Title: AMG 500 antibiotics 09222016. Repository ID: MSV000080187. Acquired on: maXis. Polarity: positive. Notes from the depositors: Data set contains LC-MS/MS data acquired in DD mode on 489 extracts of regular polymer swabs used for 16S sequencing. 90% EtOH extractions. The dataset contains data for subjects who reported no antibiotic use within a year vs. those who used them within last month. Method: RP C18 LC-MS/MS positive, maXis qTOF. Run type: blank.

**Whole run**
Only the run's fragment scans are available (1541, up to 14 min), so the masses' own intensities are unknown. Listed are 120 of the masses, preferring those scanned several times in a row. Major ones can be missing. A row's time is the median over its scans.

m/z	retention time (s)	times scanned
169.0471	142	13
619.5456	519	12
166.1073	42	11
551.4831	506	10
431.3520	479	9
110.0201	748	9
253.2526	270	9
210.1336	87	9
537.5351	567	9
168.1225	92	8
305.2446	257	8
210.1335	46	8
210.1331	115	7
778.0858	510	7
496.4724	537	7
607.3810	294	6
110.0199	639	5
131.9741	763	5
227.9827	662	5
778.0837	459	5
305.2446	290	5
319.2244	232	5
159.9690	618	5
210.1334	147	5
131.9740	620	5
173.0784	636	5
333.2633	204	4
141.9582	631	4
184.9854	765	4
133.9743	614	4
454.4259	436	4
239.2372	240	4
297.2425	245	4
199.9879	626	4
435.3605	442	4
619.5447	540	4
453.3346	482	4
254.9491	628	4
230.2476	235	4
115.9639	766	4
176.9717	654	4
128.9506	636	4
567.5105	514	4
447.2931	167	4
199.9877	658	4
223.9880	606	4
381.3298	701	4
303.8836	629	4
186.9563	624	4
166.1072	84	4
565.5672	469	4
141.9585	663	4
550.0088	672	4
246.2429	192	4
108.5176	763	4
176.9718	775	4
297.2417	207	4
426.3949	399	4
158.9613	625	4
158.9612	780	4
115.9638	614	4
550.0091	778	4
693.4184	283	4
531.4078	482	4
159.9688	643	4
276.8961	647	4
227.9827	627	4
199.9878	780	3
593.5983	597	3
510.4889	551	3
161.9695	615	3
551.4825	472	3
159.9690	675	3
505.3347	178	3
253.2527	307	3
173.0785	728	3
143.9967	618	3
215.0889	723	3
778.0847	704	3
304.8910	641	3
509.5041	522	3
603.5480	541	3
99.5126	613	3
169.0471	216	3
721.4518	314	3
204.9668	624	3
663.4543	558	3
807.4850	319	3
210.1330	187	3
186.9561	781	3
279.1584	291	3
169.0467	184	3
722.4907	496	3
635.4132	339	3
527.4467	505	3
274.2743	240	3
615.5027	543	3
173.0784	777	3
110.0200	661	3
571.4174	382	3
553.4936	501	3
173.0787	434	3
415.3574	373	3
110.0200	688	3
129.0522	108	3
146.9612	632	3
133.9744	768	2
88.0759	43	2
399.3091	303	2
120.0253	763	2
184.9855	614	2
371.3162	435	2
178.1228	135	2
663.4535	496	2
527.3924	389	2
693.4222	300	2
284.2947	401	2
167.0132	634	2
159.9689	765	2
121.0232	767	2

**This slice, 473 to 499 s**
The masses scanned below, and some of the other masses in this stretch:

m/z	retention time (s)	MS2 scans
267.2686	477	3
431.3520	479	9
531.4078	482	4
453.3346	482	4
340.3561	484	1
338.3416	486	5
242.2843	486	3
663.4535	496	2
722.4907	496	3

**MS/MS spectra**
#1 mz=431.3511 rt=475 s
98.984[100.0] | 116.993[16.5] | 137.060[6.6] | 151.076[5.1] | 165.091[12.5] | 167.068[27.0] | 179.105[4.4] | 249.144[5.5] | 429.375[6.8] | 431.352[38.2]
Tentative composition C28H47O3+. A better scan would help confirm this. Some main peaks are unassigned, so the spectrum may be mixed.

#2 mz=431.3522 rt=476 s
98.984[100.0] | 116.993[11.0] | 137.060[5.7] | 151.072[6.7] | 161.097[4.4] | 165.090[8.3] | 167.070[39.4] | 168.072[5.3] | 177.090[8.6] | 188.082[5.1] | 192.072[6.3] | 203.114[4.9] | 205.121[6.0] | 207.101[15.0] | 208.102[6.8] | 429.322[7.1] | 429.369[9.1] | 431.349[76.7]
Tentative composition C28H47O3+.

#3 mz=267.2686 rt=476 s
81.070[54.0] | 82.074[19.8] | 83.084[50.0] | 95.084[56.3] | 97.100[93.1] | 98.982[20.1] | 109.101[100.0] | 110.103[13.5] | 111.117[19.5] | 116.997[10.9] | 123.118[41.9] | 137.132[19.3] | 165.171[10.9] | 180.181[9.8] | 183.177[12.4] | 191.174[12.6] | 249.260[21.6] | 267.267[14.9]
Tentative composition C18H35O+. Another ion of the same compound would help confirm this.
Assigned peaks: 81.070: C6H9+; 83.084: C6H11+; 97.100: C7H13+; 109.101: C8H13+; 111.117: C8H15+; 137.132: C10H17+; 267.267: precursor

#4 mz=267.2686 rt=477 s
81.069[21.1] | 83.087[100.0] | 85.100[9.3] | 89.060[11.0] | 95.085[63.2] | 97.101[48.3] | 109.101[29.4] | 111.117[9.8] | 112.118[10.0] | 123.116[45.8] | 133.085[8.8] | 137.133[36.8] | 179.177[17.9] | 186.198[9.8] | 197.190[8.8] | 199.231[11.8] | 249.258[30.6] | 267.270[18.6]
Tentative composition C18H35O+. Another ion of the same compound would help confirm this.
Assigned peaks: 95.085: C7H11+; 97.101: C7H13+; 109.101: C8H13+; 111.117: C8H15+; 123.116: C9H15+; 197.190: C13H25O+; 249.258: C18H33+; 267.270: precursor

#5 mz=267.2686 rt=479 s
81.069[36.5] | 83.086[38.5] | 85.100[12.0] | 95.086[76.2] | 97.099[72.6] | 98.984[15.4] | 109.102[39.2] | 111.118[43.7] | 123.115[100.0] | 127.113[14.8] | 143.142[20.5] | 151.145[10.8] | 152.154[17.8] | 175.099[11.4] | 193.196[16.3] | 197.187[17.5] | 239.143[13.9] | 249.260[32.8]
The ion is C18H35O+. A better scan would help confirm this.

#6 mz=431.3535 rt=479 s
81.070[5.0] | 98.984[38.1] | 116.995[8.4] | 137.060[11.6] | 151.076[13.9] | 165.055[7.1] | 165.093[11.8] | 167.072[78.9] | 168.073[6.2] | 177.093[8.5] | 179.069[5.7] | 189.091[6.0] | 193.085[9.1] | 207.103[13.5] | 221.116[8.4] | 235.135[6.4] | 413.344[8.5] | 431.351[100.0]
Tentative composition C28H47O3+. A better scan would help confirm this.

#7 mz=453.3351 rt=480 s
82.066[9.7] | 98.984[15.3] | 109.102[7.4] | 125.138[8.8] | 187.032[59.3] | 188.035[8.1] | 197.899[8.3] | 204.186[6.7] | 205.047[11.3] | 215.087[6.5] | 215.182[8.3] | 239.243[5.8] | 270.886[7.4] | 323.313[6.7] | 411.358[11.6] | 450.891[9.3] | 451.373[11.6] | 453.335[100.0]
Tentative composition C30H45O3+. A better scan would help confirm this. Some main peaks are unassigned, so the spectrum may be mixed.

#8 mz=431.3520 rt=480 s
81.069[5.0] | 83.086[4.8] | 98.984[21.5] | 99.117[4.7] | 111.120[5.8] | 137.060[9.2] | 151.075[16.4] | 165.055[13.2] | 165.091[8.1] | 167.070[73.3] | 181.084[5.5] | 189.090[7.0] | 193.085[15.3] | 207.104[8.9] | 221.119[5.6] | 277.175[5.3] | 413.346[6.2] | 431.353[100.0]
Tentative composition C28H47O3+. A better scan would help confirm this.
Assigned peaks: 81.069: C6H9+; 83.086: C6H11+; 99.117: C7H15+; 137.060: C8H9O2+; 151.075: C9H11O2+; 165.055: C9H9O3+; 165.091: C10H13O2+; 167.070: C9H11O3+; 189.090: C12H13O2+; 193.085: C11H13O3+; 431.353: precursor

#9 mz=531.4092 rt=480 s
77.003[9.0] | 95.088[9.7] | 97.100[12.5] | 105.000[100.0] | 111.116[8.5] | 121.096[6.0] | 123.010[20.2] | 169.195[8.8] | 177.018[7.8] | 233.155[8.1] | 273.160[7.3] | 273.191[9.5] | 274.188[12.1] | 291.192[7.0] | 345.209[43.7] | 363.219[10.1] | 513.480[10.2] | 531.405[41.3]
Likely formula C30H58O5S ([M+H]+, ion C30H59O5S+). Likely class: Carboxylic acids and derivatives.
Possible structures for C30H58O5S [M+H]+ (probability): Didodecyl 3,3'-sulphinylbispropionate, CCCCCCCCCCCCOC(=O)CC[S+]([O-])CCC(=O)OCCCCCCCCCCCC, p=0.21; CCCCCCCCCCCCOC(=O)CCSCCC(=O)OCCCCCCC(O)CCCCC, p=0.12; none of these, p=0.67
Assigned peaks: 105.000: C3H5O2S+; 111.116: C8H15+; 123.010: C3H7O3S+; 169.195: C12H25+; 233.155: C15H21O2+; 345.209: C18H33O4S+; 363.219: C18H35O5S+; 531.405: precursor

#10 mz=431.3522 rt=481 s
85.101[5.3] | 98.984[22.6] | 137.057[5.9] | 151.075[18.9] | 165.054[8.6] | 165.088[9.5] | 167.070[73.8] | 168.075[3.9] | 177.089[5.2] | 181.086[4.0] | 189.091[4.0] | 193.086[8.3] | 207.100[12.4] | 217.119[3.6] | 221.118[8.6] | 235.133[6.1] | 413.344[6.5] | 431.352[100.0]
Tentative composition C28H47O3+. A better scan would help confirm this.
Assigned peaks: 85.101: C6H13+; 151.075: C9H11O2+; 165.054: C9H9O3+; 167.070: C9H11O3+; 181.086: C10H13O3+; 189.091: C12H13O2+; 193.086: C11H13O3+; 207.100: C12H15O3+; 221.118: C13H17O3+; 235.133: C14H19O3+; 413.344: C28H45O2+; 431.352: precursor

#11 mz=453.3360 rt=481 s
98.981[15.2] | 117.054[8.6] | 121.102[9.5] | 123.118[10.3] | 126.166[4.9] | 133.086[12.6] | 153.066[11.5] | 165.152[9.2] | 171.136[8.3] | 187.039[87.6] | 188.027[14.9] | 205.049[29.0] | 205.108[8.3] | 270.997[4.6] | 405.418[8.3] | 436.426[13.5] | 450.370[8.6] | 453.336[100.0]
Tentative composition C30H45O3+.
Assigned peaks: 117.054: C5H9O3+; 123.118: C9H15+; 187.039: C11H7O3+; 453.336: precursor

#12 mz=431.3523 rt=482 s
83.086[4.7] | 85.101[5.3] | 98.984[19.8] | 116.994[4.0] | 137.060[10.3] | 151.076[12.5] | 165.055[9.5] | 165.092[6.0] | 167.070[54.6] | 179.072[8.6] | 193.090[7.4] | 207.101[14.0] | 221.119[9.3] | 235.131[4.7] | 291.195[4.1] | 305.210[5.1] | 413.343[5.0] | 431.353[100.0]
Tentative composition C28H47O3+. A better scan would help confirm this.
Assigned peaks: 83.086: C6H11+; 85.101: C6H13+; 137.060: C8H9O2+; 151.076: C9H11O2+; 165.055: C9H9O3+; 165.092: C10H13O2+; 167.070: C9H11O3+; 207.101: C12H15O3+; 221.119: C13H17O3+; 235.131: C14H19O3+; 291.195: C18H27O3+; 305.210: C19H29O3+; 413.343: C28H45O2+; 431.353: precursor

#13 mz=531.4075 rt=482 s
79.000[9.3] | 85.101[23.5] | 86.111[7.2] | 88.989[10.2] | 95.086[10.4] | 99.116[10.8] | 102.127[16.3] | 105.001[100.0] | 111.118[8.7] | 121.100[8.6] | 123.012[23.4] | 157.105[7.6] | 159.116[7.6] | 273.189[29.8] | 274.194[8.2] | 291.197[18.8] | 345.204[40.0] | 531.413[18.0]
[M+H]+ of C30H58O5S; probably CCCCCCCCCCCCOC(=O)CCSCCC(=O)OCCCCCCC(O)CCCCC or a near isomer. Likely class: Carboxylic acids and derivatives.
Possible structures for C30H58O5S [M+H]+ (probability): CCCCCCCCCCCCOC(=O)CCSCCC(=O)OCCCCCCC(O)CCCCC, p=0.31; Didodecyl 3,3'-sulphinylbispropionate, CCCCCCCCCCCCOC(=O)CC[S+]([O-])CCC(=O)OCCCCCCCCCCCC, p=0.24; CCCCCCCCCCCCOC(=O)CCSCC(O)C(=O)OCCCCCCCCCCCC, p=0.03; none of these, p=0.42
Assigned peaks: 85.101: C6H13+; 95.086: C7H11+; 99.116: C7H15+; 105.001: C3H5O2S+; 111.118: C8H15+; 121.100: C9H13+; 123.012: C3H7O3S+; 157.105: C9H17S+; 159.116: C12H15+; 273.189: C15H29O2S+; 531.413: precursor

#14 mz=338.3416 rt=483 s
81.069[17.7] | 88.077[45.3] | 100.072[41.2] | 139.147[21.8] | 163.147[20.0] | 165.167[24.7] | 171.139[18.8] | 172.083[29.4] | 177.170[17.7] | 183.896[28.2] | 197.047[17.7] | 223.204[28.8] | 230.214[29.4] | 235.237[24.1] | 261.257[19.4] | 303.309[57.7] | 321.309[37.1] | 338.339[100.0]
The ion is C22H44NO+. A better scan would help confirm this.

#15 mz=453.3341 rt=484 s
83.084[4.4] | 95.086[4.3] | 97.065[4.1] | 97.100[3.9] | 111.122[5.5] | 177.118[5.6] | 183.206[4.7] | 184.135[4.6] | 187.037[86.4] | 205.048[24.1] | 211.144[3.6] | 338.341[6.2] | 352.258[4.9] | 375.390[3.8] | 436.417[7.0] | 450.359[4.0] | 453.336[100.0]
Tentative composition C30H45O3+. A better scan would help confirm this. Some main peaks are unassigned, so the spectrum may be mixed.

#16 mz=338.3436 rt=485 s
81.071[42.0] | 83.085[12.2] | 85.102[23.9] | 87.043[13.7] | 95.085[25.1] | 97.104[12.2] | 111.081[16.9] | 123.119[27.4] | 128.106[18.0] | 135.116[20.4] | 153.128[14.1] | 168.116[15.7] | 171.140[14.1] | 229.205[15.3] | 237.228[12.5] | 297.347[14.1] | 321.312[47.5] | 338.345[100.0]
By mass alone: 153.128 C10H17O+, 135.116 C10H15+, 111.081 C7H11O+, 95.085 C7H11+, 87.043 C4H7O2+, 85.102 C6H13+, 83.085 C6H11+.

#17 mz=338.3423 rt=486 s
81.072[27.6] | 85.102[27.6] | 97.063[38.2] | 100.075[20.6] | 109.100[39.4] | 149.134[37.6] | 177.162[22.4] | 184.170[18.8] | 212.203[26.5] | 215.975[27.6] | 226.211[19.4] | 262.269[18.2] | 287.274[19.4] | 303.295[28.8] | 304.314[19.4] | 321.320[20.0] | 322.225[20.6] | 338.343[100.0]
A weak lead: FA 22:1 amide, C22H43NO, [M+H]+. Some main peaks are unassigned, so the spectrum may be mixed.

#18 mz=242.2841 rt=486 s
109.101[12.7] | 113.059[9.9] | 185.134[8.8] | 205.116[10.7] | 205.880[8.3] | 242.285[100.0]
The ion is C16H36N+.

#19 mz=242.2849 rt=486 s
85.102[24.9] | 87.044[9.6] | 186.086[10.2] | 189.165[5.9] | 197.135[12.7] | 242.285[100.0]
The ion is C16H36N+.

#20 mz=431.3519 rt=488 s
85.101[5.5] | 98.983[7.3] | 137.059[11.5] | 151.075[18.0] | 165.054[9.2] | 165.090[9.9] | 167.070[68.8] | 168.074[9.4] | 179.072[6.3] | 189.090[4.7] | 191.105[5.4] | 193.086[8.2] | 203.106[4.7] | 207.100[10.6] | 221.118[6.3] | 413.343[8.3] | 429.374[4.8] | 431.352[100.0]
Tentative composition C28H47O3+.
Possible structures for C28H46O3 [M+H]+ (probability): CC1=C(C)C2=C(CCC(C)(CCCC(C)CCCC(C)CCCC(C)C)O2)C(=O)C1=O, p=0.11; CC(=CCC1=C(O)C(C)=C(C)C(=O)C1=O)CCCC(C)CCCC(C)CCCC(C)C, p=0.06; Cc1c(O)cc2c(c1C)OC(C)(CCCC(C)CCCC(C)CCCC(C)C)CC2=O, p=0.05; Cc1c(O)cc2c(c1C=O)OC(C)(CCCC(C)CCCC(C)CCCC(C)C)CC2, p=0.03; none of these, p=0.75
Assigned peaks: 85.101: C6H13+; 137.059: C8H9O2+; 151.075: C9H11O2+; 165.054: C9H9O3+; 165.090: C10H13O2+; 167.070: C9H11O3+; 189.090: C12H13O2+; 193.086: C11H13O3+; 203.106: C13H15O2+; 221.118: C13H17O3+; 413.343: C28H45O2+; 431.352: precursor

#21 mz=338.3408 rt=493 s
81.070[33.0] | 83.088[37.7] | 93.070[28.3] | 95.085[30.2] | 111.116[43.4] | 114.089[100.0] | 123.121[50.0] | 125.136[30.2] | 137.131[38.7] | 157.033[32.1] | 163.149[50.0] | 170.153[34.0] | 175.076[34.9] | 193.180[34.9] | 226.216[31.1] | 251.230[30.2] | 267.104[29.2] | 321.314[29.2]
Neutral losses: NH3 to 321.314. By mass alone: 111.116 C8H15+, 95.085 C7H11+, 93.070 C7H9+, 81.070 C6H9+.

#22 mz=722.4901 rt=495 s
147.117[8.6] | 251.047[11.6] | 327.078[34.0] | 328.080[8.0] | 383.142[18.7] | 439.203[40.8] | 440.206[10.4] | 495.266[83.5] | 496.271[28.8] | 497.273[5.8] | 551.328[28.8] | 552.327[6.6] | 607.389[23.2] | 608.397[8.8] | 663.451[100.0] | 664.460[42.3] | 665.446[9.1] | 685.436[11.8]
Tentative composition C44H69NO5P+.
Assigned peaks: 147.117: C11H15+; 251.047: C12H12O4P+; 439.203: C26H32O4P+; 495.266: C30H40O4P+; 551.328: C34H48O4P+; 607.389: C38H56O4P+; 663.451: C42H64O4P+; 664.460: C42H65O4P+•

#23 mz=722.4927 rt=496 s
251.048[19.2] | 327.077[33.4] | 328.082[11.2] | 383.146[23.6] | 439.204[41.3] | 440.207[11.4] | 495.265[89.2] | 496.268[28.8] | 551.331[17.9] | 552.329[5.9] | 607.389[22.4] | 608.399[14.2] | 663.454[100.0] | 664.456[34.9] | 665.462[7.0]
Tentative composition C44H69NO5P+.
Assigned peaks: 327.077: C18H16O4P+; 439.204: C26H32O4P+; 495.265: C30H40O4P+; 551.331: C34H48O4P+; 607.389: C38H56O4P+; 663.454: C42H64O4P+

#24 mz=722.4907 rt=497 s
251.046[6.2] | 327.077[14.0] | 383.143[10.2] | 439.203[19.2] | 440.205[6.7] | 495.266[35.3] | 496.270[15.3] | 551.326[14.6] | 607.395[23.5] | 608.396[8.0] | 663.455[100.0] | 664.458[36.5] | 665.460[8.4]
Tentative composition C44H69NO5P+.
Assigned peaks: 251.046: C12H12O4P+; 327.077: C18H16O4P+; 439.203: C26H32O4P+; 495.266: C30H40O4P+; 551.326: C34H48O4P+; 663.455: C42H64O4P+

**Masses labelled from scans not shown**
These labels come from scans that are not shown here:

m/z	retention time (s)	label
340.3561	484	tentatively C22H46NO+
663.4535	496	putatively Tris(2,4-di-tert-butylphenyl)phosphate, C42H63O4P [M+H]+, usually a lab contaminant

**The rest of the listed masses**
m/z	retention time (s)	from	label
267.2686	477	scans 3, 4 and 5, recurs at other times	tentatively C18H35O+ (perhaps background, or a peak's tail)
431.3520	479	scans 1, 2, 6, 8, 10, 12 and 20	tentatively C28H47O3+ (the spectrum may be mixed)
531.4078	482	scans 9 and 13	likely CCCCCCCCCCCCOC(=O)CCSCCC(=O)OCCCCCCC(O)CCCCC or an isomer, C30H58O5S [M+H]+, usually a lab contaminant
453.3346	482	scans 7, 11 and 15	tentatively C30H45O3+ (the spectrum may be mixed)
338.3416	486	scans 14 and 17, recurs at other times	tentatively FA 22:1 amide, C22H43NO [M+H]+ (the spectrum may be mixed), usually a lab contaminant (perhaps background, or a peak's tail)
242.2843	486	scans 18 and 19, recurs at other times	probably C16H36N+ (perhaps background, or a peak's tail)
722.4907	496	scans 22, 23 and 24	tentatively C44H69NO5P+